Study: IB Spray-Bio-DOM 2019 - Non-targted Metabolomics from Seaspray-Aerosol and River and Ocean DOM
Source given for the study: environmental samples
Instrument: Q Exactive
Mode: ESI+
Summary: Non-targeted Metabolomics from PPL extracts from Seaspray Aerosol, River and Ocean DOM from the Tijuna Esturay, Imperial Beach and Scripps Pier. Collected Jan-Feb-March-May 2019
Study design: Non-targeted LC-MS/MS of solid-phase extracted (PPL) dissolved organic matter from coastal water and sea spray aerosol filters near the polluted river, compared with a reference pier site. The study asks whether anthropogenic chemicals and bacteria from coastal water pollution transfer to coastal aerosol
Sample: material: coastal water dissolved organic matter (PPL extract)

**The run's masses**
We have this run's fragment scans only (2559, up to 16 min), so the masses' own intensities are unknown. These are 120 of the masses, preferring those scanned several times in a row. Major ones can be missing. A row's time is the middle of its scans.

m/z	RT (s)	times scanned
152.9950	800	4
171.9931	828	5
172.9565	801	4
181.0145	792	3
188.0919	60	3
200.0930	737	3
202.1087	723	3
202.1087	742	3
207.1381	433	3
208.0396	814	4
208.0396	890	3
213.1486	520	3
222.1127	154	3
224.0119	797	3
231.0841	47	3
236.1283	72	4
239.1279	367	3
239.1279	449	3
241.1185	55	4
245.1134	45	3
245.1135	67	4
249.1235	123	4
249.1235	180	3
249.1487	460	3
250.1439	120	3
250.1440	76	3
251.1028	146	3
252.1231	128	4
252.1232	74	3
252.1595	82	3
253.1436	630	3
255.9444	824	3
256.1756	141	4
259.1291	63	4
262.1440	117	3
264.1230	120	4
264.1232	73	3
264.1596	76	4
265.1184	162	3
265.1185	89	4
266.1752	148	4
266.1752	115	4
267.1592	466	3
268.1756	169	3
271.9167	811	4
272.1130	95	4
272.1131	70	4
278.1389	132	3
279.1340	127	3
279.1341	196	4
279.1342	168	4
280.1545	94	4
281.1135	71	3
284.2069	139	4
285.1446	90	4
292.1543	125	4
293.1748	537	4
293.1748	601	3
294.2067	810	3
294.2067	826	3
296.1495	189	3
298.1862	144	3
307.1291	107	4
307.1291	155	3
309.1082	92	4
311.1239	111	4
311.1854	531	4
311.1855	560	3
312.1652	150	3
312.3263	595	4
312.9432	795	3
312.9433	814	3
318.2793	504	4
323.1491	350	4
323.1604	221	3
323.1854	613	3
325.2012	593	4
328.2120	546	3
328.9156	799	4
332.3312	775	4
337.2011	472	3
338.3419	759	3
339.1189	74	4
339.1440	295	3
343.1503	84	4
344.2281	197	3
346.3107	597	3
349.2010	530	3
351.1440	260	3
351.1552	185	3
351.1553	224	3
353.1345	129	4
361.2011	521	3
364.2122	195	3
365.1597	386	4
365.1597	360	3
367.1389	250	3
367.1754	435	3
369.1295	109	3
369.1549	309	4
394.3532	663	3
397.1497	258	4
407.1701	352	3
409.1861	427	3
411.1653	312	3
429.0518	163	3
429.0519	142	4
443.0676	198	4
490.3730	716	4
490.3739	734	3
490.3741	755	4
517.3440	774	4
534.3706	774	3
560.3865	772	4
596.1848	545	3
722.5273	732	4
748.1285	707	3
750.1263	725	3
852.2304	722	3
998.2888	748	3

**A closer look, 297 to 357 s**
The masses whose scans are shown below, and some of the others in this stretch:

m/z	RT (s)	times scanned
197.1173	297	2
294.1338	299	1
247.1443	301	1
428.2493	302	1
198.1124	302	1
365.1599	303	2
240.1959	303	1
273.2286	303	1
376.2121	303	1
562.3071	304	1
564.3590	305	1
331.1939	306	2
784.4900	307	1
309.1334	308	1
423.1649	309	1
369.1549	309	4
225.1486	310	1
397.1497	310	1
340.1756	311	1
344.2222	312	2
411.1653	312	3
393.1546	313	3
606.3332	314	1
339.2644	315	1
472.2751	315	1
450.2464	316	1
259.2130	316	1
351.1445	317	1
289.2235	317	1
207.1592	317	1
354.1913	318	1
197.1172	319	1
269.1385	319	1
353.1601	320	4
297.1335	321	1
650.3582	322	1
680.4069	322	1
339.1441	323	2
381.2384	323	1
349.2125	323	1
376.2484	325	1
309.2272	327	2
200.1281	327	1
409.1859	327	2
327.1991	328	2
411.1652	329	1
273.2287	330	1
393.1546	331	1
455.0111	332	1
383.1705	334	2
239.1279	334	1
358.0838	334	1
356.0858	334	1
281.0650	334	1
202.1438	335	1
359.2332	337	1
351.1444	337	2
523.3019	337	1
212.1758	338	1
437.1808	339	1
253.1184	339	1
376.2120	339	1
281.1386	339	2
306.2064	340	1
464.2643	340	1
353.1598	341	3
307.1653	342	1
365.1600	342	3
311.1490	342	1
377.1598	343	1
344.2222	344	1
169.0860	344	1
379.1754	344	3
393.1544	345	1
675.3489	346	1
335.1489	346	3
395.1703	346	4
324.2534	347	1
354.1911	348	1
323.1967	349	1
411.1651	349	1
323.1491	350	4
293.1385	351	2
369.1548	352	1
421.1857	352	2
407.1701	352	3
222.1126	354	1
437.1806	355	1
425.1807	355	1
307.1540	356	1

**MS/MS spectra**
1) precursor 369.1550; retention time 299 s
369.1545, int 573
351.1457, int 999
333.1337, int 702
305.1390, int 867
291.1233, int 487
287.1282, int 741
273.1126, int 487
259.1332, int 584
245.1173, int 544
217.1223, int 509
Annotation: Ion C18H25O8+, likely [M+H]+ of C18H24O8; structure open. Estimated probability 0.96.
Peak formulas, by exact mass:
  217.1223 C14H17O2+
  245.1173 C15H17O3+
  259.1332 C16H19O3+
  273.1126 C16H17O4+
  287.1282 C17H19O4+
  291.1233 C16H19O5+
  305.1390 C17H21O5+
  333.1337 C18H21O6+
  369.1545 precursor

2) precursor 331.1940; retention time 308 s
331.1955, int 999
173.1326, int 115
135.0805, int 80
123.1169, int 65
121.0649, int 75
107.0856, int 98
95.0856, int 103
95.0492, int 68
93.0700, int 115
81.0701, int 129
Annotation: Fragments with one fitting formula: 173.1326 C13H17+, 123.1169 C9H15+, 121.0649 C8H9O+, 107.0856 C8H11+, 95.0856 C7H11+, 95.0492 C6H7O+, 93.0700 C7H9+, 81.0701 C6H9+. Tentative formulas, best first: C17H31O4S+, score 0.40. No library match.

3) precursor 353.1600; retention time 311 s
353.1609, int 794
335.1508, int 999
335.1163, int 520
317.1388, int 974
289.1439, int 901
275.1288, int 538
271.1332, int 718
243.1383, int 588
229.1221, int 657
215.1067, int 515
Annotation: Ion C18H25O7+, likely [M+H]+ of C18H24O7; structure open. Estimated probability 0.92.
Peak formulas, by exact mass:
  215.1067 C14H15O2+
  229.1221 C15H17O2+
  243.1383 C16H19O2+
  271.1332 C17H19O3+
  275.1288 C16H19O4+
  289.1439 C17H21O4+
  317.1388 C18H21O5+
  353.1609 precursor

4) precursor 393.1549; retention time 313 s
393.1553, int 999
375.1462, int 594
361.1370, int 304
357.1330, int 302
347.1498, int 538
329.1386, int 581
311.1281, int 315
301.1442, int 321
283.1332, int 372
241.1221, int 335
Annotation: Composition C20H25O8+; not identified further. Estimated probability 1.00.
Peak formulas, by exact mass:
  241.1221 C16H17O2+
  283.1332 C18H19O3+
  301.1442 C18H21O4+
  311.1281 C19H19O4+
  329.1386 C19H21O5+
  347.1498 C19H23O6+
  357.1330 C20H21O6+
  393.1553 precursor

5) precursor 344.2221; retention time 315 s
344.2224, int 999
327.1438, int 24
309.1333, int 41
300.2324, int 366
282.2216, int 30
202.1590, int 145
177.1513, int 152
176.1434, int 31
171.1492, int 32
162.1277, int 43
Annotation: Composition C21H30NO3+; not identified further. Estimated probability 1.00.
Peak formulas, by exact mass:
  162.1277 C11H16N+
  176.1434 C12H18N+
  177.1513 C12H19N+•
  202.1590 C14H20N+
  282.2216 C20H28N+
  300.2324 C20H30NO+
  344.2224 precursor

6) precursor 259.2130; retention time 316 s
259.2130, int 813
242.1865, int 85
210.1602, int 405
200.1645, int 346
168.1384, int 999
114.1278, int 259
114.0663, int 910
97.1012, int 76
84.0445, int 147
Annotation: Ion C12H27N4O2+, likely [M+H]+ of C12H26N4O2; structure open. Estimated probability 0.85. Class: Carboxylic acids and derivatives.
Peak formulas, by exact mass:
  84.0445 C4H6NO+
  97.1012 C7H13+
  114.0663 C4H8N3O+
  114.1278 C7H16N+
  168.1384 C10H18NO+
  200.1645 C11H22NO2+
  210.1602 C11H20N3O+
  242.1865 C12H24N3O2+
  259.2130 precursor

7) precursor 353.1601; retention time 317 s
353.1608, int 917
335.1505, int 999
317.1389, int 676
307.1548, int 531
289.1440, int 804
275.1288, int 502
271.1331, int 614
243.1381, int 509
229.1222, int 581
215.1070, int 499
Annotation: Ion C18H25O7+, likely [M+H]+ of C18H24O7; structure open. Estimated probability 0.92.
Peak formulas, by exact mass:
  215.1070 C14H15O2+
  229.1222 C15H17O2+
  243.1381 C16H19O2+
  271.1331 C17H19O3+
  275.1288 C16H19O4+
  289.1440 C17H21O4+
  307.1548 C17H23O5+
  317.1389 C18H21O5+
  353.1608 precursor

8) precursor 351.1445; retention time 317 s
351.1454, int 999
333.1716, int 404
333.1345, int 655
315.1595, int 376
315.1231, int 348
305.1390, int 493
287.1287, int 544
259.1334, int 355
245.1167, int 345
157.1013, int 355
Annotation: Composition C18H23O7+; not identified further. Estimated probability 1.00.
Peak formulas, by exact mass:
  157.1013 C12H13+
  245.1167 C15H17O3+
  259.1334 C16H19O3+
  287.1287 C17H19O4+
  305.1390 C17H21O5+
  315.1231 C18H19O5+
  333.1345 C18H21O6+
  351.1454 precursor

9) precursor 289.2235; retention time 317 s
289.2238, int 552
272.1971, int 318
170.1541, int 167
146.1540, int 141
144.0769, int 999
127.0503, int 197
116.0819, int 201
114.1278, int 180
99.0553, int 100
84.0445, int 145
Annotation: Tentative composition C13H29N4O3+. Estimated probability 0.52.
Peak formulas, by exact mass:
  84.0445 C4H6NO+
  99.0553 C4H7N2O+
  114.1278 C7H16N+
  116.0819 C4H10N3O+
  127.0503 C5H7N2O2+
  144.0769 C5H10N3O2+
  146.1540 C8H20NO+
  170.1541 C10H20NO+
  272.1971 C13H26N3O3+
  289.2238 precursor

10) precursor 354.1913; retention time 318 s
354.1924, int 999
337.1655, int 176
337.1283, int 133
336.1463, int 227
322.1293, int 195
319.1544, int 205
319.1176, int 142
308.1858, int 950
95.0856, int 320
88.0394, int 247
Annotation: Composition C18H28NO6+; not identified further. Estimated probability 1.00. Class: Carboxylic acids and derivatives.
Peak formulas, by exact mass:
  88.0394 C3H6NO2+
  95.0856 C7H11+
  308.1858 C17H26NO4+
  319.1544 C18H23O5+
  337.1655 C18H25O6+
  354.1924 precursor

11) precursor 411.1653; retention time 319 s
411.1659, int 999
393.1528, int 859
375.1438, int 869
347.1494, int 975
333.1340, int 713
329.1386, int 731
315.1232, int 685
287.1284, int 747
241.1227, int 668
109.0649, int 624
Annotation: [M+H]+ of C20H26O9; a weak lead is Bruceine D, CC1=CC(=O)C(O)C2(C)C1CC1OC(=O)C(O)C3(O)C4(C)OCC13C2C(O)C4O or something close to it. Estimated probability 0.69.
Peak formulas, by exact mass:
  109.0649 C7H9O+
  241.1227 C16H17O2+
  287.1284 C17H19O4+
  315.1232 C18H19O5+
  329.1386 C19H21O5+
  333.1340 C18H21O6+
  347.1494 C19H23O6+
  375.1438 C20H23O7+
  411.1659 precursor

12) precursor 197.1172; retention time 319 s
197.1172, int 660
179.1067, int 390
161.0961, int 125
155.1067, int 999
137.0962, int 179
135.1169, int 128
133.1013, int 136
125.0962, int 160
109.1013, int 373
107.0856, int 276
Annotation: Composition C11H17O3+; not identified further. Estimated probability 1.00.
Peak formulas, by exact mass:
  107.0856 C8H11+
  109.1013 C8H13+
  125.0962 C8H13O+
  133.1013 C10H13+
  135.1169 C10H15+
  137.0962 C9H13O+
  155.1067 C9H15O2+
  161.0961 C11H13O+
  179.1067 C11H15O2+
  197.1172 precursor

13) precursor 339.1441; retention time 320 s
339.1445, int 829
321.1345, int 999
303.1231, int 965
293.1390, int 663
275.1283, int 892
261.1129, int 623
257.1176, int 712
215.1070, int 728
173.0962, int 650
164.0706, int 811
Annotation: Ion C17H23O7+, likely [M+H]+ of C17H22O7; structure open. Estimated probability 0.80.
Peak formulas, by exact mass:
  173.0962 C12H13O+
  215.1070 C14H15O2+
  257.1176 C16H17O3+
  261.1129 C15H17O4+
  275.1283 C16H19O4+
  293.1390 C16H21O5+
  303.1231 C17H19O5+
  321.1345 C17H21O6+
  339.1445 precursor

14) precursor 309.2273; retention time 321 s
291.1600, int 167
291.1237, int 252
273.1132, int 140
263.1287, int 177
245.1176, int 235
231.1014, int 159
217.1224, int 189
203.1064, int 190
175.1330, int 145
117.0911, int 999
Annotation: Ion C15H33O6+, likely [M+H]+ of C15H32O6; structure open.

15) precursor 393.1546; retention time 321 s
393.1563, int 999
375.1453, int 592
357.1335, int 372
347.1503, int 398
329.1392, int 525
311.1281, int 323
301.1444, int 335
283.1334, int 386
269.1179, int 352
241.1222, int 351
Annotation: Comes out with scan 11, and the two masses fit one molecule, C20H26O9, as [M+H]+ there and [M+H-H2O]+ here. So this ion is probably C20H25O8+.
Peak formulas, by exact mass:
  241.1222 C16H17O2+
  269.1179 C17H17O3+
  283.1334 C18H19O3+
  301.1444 C18H21O4+
  311.1281 C19H19O4+
  329.1392 C19H21O5+
  347.1503 C19H23O6+
  357.1335 C20H21O6+
  375.1453 C20H23O7+
  393.1563 precursor

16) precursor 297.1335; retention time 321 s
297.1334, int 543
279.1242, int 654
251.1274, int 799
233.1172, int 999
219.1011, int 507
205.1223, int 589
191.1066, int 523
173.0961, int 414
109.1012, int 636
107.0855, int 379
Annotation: Ion C15H21O6+, likely [M+H]+ of C15H20O6; structure open. Estimated probability 0.96.
Peak formulas, by exact mass:
  107.0855 C8H11+
  109.1012 C8H13+
  173.0961 C12H13O+
  191.1066 C12H15O2+
  205.1223 C13H17O2+
  219.1011 C13H15O3+
  233.1172 C14H17O3+
  251.1274 C14H19O4+
  297.1334 precursor

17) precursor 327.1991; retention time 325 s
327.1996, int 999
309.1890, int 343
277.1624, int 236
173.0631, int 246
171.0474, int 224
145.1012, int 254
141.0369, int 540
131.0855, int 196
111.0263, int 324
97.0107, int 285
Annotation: Composition C18H31O3S+; not identified further. Estimated probability 0.95.
Peak formulas, by exact mass:
  97.0107 C5H5S+
  111.0263 C6H7S+
  131.0855 C10H11+
  141.0369 C7H9OS+
  145.1012 C11H13+
  171.0474 C8H11O2S+
  173.0631 C8H13O2S+
  277.1624 C17H25OS+
  309.1890 C18H29O2S+
  327.1996 precursor

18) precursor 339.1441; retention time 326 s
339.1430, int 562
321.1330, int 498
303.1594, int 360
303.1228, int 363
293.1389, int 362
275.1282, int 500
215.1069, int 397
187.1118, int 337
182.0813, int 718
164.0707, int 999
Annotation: Ion C17H23O7+, likely [M+H]+ of C17H22O7; structure open. Estimated probability 0.80.
Peak formulas, by exact mass:
  187.1118 C13H15O+
  215.1069 C14H15O2+
  275.1282 C16H19O4+
  293.1389 C16H21O5+
  303.1228 C17H19O5+
  321.1330 C17H21O6+
  339.1430 precursor

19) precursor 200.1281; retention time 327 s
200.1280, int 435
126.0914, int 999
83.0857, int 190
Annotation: Ion C10H18NO3+, likely [M+H]+ of C10H17NO3; structure open. Estimated probability 0.96.
Peak formulas, by exact mass:
  83.0857 C6H11+
  126.0914 C7H12NO+
  200.1280 precursor

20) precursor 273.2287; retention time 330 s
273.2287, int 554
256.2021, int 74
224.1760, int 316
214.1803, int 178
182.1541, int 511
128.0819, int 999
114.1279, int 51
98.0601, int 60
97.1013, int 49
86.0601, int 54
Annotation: Ion C13H29N4O2+, likely [M+H]+ of C13H28N4O2; structure open. Estimated probability 0.93.
Peak formulas, by exact mass:
  86.0601 C4H8NO+
  97.1013 C7H13+
  98.0601 C5H8NO+
  114.1279 C7H16N+
  128.0819 C5H10N3O+
  182.1541 C11H20NO+
  214.1803 C12H24NO2+
  224.1760 C12H22N3O+
  256.2021 C13H26N3O2+
  273.2287 precursor
Chance of each structure for C13H28N4O2 [M+H]+:
  3-carbamimidamido-N-(2-methoxyheptyl)-2-methylpropanamide, CCCCCC(CNC(=O)C(C)CNC(=N)N)OC 0.21
  CCCCCC(CNC(=O)C(C)CNC=NN)OC 0.17
  something else 0.62

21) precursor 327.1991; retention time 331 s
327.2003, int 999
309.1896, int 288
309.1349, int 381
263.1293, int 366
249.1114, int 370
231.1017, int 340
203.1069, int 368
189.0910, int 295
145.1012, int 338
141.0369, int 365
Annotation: Composition C18H31O3S+; not identified further. This scan alone may not settle the call. Estimated probability 0.92.
Peak formulas, by exact mass:
  141.0369 C7H9OS+
  145.1012 C11H13+
  309.1896 C18H29O2S+
  327.2003 precursor

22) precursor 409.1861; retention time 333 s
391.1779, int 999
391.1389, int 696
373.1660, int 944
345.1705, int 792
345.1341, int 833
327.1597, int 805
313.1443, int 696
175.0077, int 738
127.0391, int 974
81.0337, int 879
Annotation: Ion C21H29O8+, likely [M+H]+ of C21H28O8; structure open. Estimated probability 0.88.
Peak formulas, by exact mass:
  81.0337 C5H5O+
  127.0391 C6H7O3+
  313.1443 C19H21O4+
  327.1597 C20H23O4+
  345.1341 C19H21O6+
  345.1705 C20H25O5+
  373.1660 C21H25O6+

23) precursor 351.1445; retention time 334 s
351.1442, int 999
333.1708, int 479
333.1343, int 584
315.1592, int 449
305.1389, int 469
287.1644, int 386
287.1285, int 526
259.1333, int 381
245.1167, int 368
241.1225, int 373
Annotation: Ion C18H23O7+, likely [M+H]+ of C18H22O7; structure open. Estimated probability 0.87.
Peak formulas, by exact mass:
  241.1225 C16H17O2+
  245.1167 C15H17O3+
  259.1333 C16H19O3+
  287.1285 C17H19O4+
  305.1389 C17H21O5+
  333.1343 C18H21O6+
  351.1442 precursor

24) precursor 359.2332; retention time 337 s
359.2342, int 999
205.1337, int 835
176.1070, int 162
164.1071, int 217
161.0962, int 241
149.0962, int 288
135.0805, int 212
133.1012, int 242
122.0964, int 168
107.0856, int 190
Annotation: Composition C21H31N2O3+; not identified further. Estimated probability 0.93.
Peak formulas, by exact mass:
  107.0856 C8H11+
  122.0964 C8H12N+
  133.1012 C10H13+
  135.0805 C9H11O+
  149.0962 C10H13O+
  161.0962 C11H13O+
  164.1071 C10H14NO+
  176.1070 C11H14NO+
  205.1337 C12H17N2O+
  359.2342 precursor

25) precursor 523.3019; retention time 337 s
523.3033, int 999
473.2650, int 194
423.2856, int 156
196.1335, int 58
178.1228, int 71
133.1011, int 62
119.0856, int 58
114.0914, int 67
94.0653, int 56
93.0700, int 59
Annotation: Tentative composition C27H43N2O8+. Estimated probability 0.82.
Peak formulas, by exact mass:
  93.0700 C7H9+
  94.0653 C6H8N+
  114.0914 C6H12NO+
  119.0856 C9H11+
  133.1011 C10H13+
  178.1228 C11H16NO+
  196.1335 C11H18NO2+
  423.2856 C23H39N2O5+
  473.2650 C26H37N2O6+
  523.3033 precursor

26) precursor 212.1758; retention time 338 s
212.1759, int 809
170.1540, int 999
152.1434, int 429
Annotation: Ion C11H22N3O+, likely [M+H]+ of C11H21N3O; structure open. Estimated probability 0.82.
Peak formulas, by exact mass:
  152.1434 C10H18N+
  170.1540 C10H20NO+
  212.1759 precursor

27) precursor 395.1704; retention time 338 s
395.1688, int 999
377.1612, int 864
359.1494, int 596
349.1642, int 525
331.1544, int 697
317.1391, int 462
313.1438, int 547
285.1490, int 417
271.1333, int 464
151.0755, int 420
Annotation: Ion C20H27O8+, likely [M+H]+ of C20H26O8; structure open. Estimated probability 0.94. Class: Prenol lipids.
Peak formulas, by exact mass:
  151.0755 C9H11O2+
  271.1333 C17H19O3+
  285.1490 C18H21O3+
  313.1438 C19H21O4+
  317.1391 C18H21O5+
  331.1544 C19H23O5+
  349.1642 C19H25O6+
  359.1494 C20H23O6+
  395.1688 precursor

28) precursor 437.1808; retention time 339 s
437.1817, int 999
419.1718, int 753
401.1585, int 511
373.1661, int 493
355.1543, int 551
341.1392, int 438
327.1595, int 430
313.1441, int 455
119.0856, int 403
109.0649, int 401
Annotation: Ion C22H29O9+, likely [M+H]+ of C22H28O9; structure open. Estimated probability 0.86.
Peak formulas, by exact mass:
  109.0649 C7H9O+
  119.0856 C9H11+
  313.1441 C19H21O4+
  327.1595 C20H23O4+
  341.1392 C20H21O5+
  355.1543 C21H23O5+
  373.1661 C21H25O6+
  401.1585 C22H25O7+
  437.1817 precursor

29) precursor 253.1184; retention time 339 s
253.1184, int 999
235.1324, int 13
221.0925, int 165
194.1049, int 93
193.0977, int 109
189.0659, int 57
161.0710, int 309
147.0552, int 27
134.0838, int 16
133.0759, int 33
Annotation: Ion C12H17N2O4+, likely [M+H]+ of C12H16N2O4; structure open. Estimated probability 0.99.
Peak formulas, by exact mass:
  133.0759 C8H9N2+
  147.0552 C8H7N2O+
  161.0710 C9H9N2O+
  189.0659 C10H9N2O2+
  193.0977 C10H13N2O2+
  194.1049 C10H14N2O2+•
  221.0925 C11H13N2O3+
  253.1184 precursor
Chance of each structure for C12H16N2O4 [M+H]+:
  methyl 3-[5-(3-methoxy-3-oxopropyl)pyrazin-2-yl]propanoate, COC(=O)CCc1cnc(CCC(=O)OC)cn1 0.11
  something else 0.89

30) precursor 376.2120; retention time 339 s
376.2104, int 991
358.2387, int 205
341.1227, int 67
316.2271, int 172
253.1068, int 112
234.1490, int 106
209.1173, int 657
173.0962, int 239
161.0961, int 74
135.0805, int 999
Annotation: Likely Bisphenol A (2,3-dihydroxypropyl) glycidyl ether, CC(C)(c1ccc(OCC(O)CO)cc1)c1ccc(OCC2CO2)cc1 or a close isomer (C21H26O5, [M+NH4]+). Estimated probability 0.78. Class: Benzene and substituted derivatives.
Peak formulas, by exact mass:
  135.0805 C9H11O+
  161.0961 C11H13O+
  173.0962 C12H13O+
  209.1173 C12H17O3+
  234.1490 C14H20NO2+
  253.1068 C13H17O5+
  376.2104 precursor
Chance of each structure:
  Bisphenol A (2,3-dihydroxypropyl) glycidyl ether, CC(C)(c1ccc(OCC(O)CO)cc1)c1ccc(OCC2CO2)cc1 as [M+NH4]+ 0.22
  CC(C)(c1ccc(OCC(O)CN)cc1)c1ccc(OCC(O)CO)cc1 as [M+H]+ 0.09
  something else 0.69

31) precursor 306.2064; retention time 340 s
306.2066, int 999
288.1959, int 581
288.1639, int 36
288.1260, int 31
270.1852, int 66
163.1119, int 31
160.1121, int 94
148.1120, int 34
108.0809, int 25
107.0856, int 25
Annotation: Ion C18H28NO3+, likely [M+H]+ of C18H27NO3; structure open. Estimated probability 0.86.
Peak formulas, by exact mass:
  107.0856 C8H11+
  108.0809 C7H10N+
  148.1120 C10H14N+
  160.1121 C11H14N+
  163.1119 C11H15O+
  270.1852 C18H24NO+
  288.1959 C18H26NO2+
  306.2066 precursor

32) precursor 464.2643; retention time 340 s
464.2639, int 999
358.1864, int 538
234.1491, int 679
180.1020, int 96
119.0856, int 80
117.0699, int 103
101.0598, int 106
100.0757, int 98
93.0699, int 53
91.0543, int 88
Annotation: Composition C25H38NO7+; not identified further. Estimated probability 0.93.
Peak formulas, by exact mass:
  91.0543 C7H7+
  93.0699 C7H9+
  100.0757 C5H10NO+
  101.0598 C5H9O2+
  117.0699 C9H9+
  119.0856 C9H11+
  180.1020 C10H14NO2+
  234.1491 C14H20NO2+
  358.1864 C17H28NO7+
  464.2639 precursor

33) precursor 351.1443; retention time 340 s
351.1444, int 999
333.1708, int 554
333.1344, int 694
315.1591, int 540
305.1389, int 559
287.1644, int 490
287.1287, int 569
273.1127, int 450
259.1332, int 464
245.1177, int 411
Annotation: Ion C18H23O7+, likely [M+H]+ of C18H22O7; structure open. Estimated probability 0.86.
Peak formulas, by exact mass:
  245.1177 C15H17O3+
  259.1332 C16H19O3+
  273.1127 C16H17O4+
  287.1287 C17H19O4+
  305.1389 C17H21O5+
  333.1344 C18H21O6+
  351.1444 precursor

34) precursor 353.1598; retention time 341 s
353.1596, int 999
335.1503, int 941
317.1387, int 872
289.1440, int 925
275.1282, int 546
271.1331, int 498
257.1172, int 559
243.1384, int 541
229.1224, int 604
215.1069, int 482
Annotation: Ion C18H25O7+, likely [M+H]+ of C18H24O7; structure open. Estimated probability 0.88.
Peak formulas, by exact mass:
  215.1069 C14H15O2+
  229.1224 C15H17O2+
  243.1384 C16H19O2+
  257.1172 C16H17O3+
  271.1331 C17H19O3+
  275.1282 C16H19O4+
  289.1440 C17H21O4+
  317.1387 C18H21O5+
  353.1596 precursor

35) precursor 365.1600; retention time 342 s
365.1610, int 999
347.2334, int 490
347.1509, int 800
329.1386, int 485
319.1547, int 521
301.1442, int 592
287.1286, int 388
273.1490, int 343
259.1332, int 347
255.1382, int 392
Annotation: Ion C19H25O7+, likely [M+H]+ of C19H24O7; structure open. Estimated probability 0.88.
Peak formulas, by exact mass:
  255.1382 C17H19O2+
  259.1332 C16H19O3+
  273.1490 C17H21O3+
  287.1286 C17H19O4+
  301.1442 C18H21O4+
  319.1547 C18H23O5+
  329.1386 C19H21O5+
  365.1610 precursor

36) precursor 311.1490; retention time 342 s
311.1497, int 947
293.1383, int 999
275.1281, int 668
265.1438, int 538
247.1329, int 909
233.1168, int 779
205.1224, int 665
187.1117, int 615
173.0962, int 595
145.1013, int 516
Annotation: Ion C16H23O6+, likely [M+H]+ of C16H22O6; structure open. Estimated probability 0.95.
Peak formulas, by exact mass:
  145.1013 C11H13+
  173.0962 C12H13O+
  187.1117 C13H15O+
  205.1224 C13H17O2+
  233.1168 C14H17O3+
  247.1329 C15H19O3+
  265.1438 C15H21O4+
  275.1281 C16H19O4+
  293.1383 C16H21O5+
  311.1497 precursor

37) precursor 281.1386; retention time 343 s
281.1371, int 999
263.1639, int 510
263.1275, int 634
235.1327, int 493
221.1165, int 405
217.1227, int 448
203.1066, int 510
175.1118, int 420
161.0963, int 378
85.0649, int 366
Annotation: Ion C15H21O5+, likely [M+H]+ of C15H20O5; structure open. Estimated probability 0.82.
Peak formulas, by exact mass:
  85.0649 C5H9O+
  161.0963 C11H13O+
  175.1118 C12H15O+
  203.1066 C13H15O2+
  217.1227 C14H17O2+
  221.1165 C13H17O3+
  235.1327 C14H19O3+
  263.1275 C15H19O4+
  281.1371 precursor

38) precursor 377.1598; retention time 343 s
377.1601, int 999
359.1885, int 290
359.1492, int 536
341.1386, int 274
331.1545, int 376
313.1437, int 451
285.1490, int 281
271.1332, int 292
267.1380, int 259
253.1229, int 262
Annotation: Composition C20H25O7+; not identified further. Estimated probability 1.00.
Peak formulas, by exact mass:
  253.1229 C17H17O2+
  267.1380 C18H19O2+
  271.1332 C17H19O3+
  285.1490 C18H21O3+
  313.1437 C19H21O4+
  331.1545 C19H23O5+
  341.1386 C20H21O5+
  359.1492 C20H23O6+
  377.1601 precursor

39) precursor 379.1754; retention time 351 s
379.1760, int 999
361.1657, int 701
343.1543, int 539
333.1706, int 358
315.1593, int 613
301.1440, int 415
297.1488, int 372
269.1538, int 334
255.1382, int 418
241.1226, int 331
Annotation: Ion C20H27O7+, likely [M+H]+ of C20H26O7; structure open. Estimated probability 0.93.
Peak formulas, by exact mass:
  241.1226 C16H17O2+
  255.1382 C17H19O2+
  269.1538 C18H21O2+
  297.1488 C19H21O3+
  301.1440 C18H21O4+
  315.1593 C19H23O4+
  333.1706 C19H25O5+
  343.1543 C20H23O5+
  361.1657 C20H25O6+
  379.1760 precursor

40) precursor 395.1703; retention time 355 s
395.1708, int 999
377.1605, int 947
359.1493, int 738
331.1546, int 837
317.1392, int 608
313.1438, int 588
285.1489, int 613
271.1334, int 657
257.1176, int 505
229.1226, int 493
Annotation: Ion C20H27O8+, likely [M+H]+ of C20H26O8; structure open. Estimated probability 0.93.
Peak formulas, by exact mass:
  229.1226 C15H17O2+
  257.1176 C16H17O3+
  271.1334 C17H19O3+
  285.1489 C18H21O3+
  313.1438 C19H21O4+
  317.1392 C18H21O5+
  331.1546 C19H23O5+
  359.1493 C20H23O6+
  377.1605 C20H25O7+
  395.1708 precursor

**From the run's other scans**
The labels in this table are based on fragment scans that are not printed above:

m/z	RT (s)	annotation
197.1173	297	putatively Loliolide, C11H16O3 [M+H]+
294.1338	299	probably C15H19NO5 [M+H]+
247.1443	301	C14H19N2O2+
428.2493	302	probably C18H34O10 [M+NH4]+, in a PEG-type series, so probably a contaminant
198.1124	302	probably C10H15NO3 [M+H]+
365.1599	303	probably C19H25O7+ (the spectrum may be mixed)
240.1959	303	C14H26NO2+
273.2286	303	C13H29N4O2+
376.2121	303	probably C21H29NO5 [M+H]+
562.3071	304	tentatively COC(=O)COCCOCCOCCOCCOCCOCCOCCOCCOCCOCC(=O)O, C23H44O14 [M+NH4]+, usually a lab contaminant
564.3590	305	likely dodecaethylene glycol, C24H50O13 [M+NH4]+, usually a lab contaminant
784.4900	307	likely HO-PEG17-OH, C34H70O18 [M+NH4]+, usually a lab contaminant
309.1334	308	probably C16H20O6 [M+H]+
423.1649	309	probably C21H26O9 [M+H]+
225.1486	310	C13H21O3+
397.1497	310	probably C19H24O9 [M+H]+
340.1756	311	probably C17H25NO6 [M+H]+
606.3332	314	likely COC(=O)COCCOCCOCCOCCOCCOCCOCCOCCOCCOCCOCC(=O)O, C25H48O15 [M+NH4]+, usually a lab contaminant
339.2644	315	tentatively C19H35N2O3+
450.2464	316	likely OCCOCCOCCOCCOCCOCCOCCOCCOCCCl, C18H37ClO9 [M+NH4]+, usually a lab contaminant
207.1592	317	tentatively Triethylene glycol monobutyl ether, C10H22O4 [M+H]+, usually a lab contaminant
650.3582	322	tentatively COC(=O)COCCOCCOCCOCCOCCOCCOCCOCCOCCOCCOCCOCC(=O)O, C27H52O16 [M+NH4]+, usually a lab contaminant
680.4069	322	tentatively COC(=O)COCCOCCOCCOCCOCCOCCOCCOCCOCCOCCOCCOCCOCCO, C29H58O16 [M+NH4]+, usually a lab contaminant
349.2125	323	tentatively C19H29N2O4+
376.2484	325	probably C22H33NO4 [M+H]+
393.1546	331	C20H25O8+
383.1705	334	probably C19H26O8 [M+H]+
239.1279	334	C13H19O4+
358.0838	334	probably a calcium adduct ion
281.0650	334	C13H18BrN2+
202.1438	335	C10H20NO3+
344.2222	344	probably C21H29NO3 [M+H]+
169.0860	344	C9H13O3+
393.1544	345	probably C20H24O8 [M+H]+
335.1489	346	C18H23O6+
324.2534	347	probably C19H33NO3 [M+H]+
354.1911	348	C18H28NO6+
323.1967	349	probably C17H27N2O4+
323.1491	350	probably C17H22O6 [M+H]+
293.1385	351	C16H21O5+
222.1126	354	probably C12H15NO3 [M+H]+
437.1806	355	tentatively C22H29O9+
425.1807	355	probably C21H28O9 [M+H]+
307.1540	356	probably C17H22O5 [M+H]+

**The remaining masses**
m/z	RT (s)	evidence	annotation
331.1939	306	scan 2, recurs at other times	unassigned (perhaps background, or a peak's tail)
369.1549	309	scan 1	probably C18H24O8 [M+H]+
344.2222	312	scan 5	C21H30NO3+
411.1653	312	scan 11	tentatively Bruceine D or an isomer, C20H26O9 [M+H]+
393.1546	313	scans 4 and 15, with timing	probably [M+H-H2O]+ of the molecule that gives 411.1653 (tentatively Bruceine D or an isomer)
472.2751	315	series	probably an ethoxylated polymer, in a series with steps of C2H4O
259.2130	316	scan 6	probably C12H26N4O2 [M+H]+
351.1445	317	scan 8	C18H23O7+
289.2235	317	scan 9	tentatively C13H29N4O3+
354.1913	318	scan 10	C18H28NO6+
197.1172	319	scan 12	C11H17O3+
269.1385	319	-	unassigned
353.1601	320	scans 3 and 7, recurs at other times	probably C18H24O7 [M+H]+ (perhaps background, or a peak's tail)
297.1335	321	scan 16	probably C15H20O6 [M+H]+
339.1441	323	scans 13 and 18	probably C17H22O7 [M+H]+
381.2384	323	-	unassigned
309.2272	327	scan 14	probably C15H32O6 [M+H]+
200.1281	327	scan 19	probably C10H17NO3 [M+H]+
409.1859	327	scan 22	probably C21H28O8 [M+H]+
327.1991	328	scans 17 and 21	C18H31O3S+
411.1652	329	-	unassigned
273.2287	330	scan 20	probably C13H28N4O2 [M+H]+
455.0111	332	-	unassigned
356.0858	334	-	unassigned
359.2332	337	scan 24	C21H31N2O3+
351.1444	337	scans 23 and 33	probably C18H22O7 [M+H]+
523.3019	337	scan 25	tentatively C27H43N2O8+
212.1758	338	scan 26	probably C11H21N3O [M+H]+
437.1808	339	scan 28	probably C22H28O9 [M+H]+
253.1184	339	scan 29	probably C12H16N2O4 [M+H]+
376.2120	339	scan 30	likely Bisphenol A (2,3-dihydroxypropyl) glycidyl ether or an isomer, C21H26O5 [M+NH4]+, usually a lab contaminant
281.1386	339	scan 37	probably C15H20O5 [M+H]+
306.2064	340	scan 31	probably C18H27NO3 [M+H]+
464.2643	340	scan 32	C25H38NO7+
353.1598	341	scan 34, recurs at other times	probably C18H24O7 [M+H]+ (perhaps background, or a peak's tail)
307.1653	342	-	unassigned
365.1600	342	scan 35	probably C19H24O7 [M+H]+
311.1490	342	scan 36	probably C16H22O6 [M+H]+
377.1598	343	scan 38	C20H25O7+
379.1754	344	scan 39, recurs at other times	probably C20H26O7 [M+H]+ (perhaps background, or a peak's tail)
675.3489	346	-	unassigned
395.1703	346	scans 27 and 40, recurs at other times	probably C20H26O8 [M+H]+ (perhaps background, or a peak's tail)
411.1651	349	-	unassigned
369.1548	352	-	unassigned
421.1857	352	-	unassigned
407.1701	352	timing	probably [M+H-H2O]+ of the molecule that gives 425.1807 (C21H28O9)

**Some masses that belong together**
- At 312 s, 2 masses probably come from one molecule, tentatively Bruceine D or an isomer (C20H26O9): 411.1653 [M+H]+ and 393.1546 [M+H-H2O]+.
- At 355 s, 2 masses probably come from one molecule, C21H28O9: 425.1807 [M+H]+ and 407.1701 [M+H-H2O]+.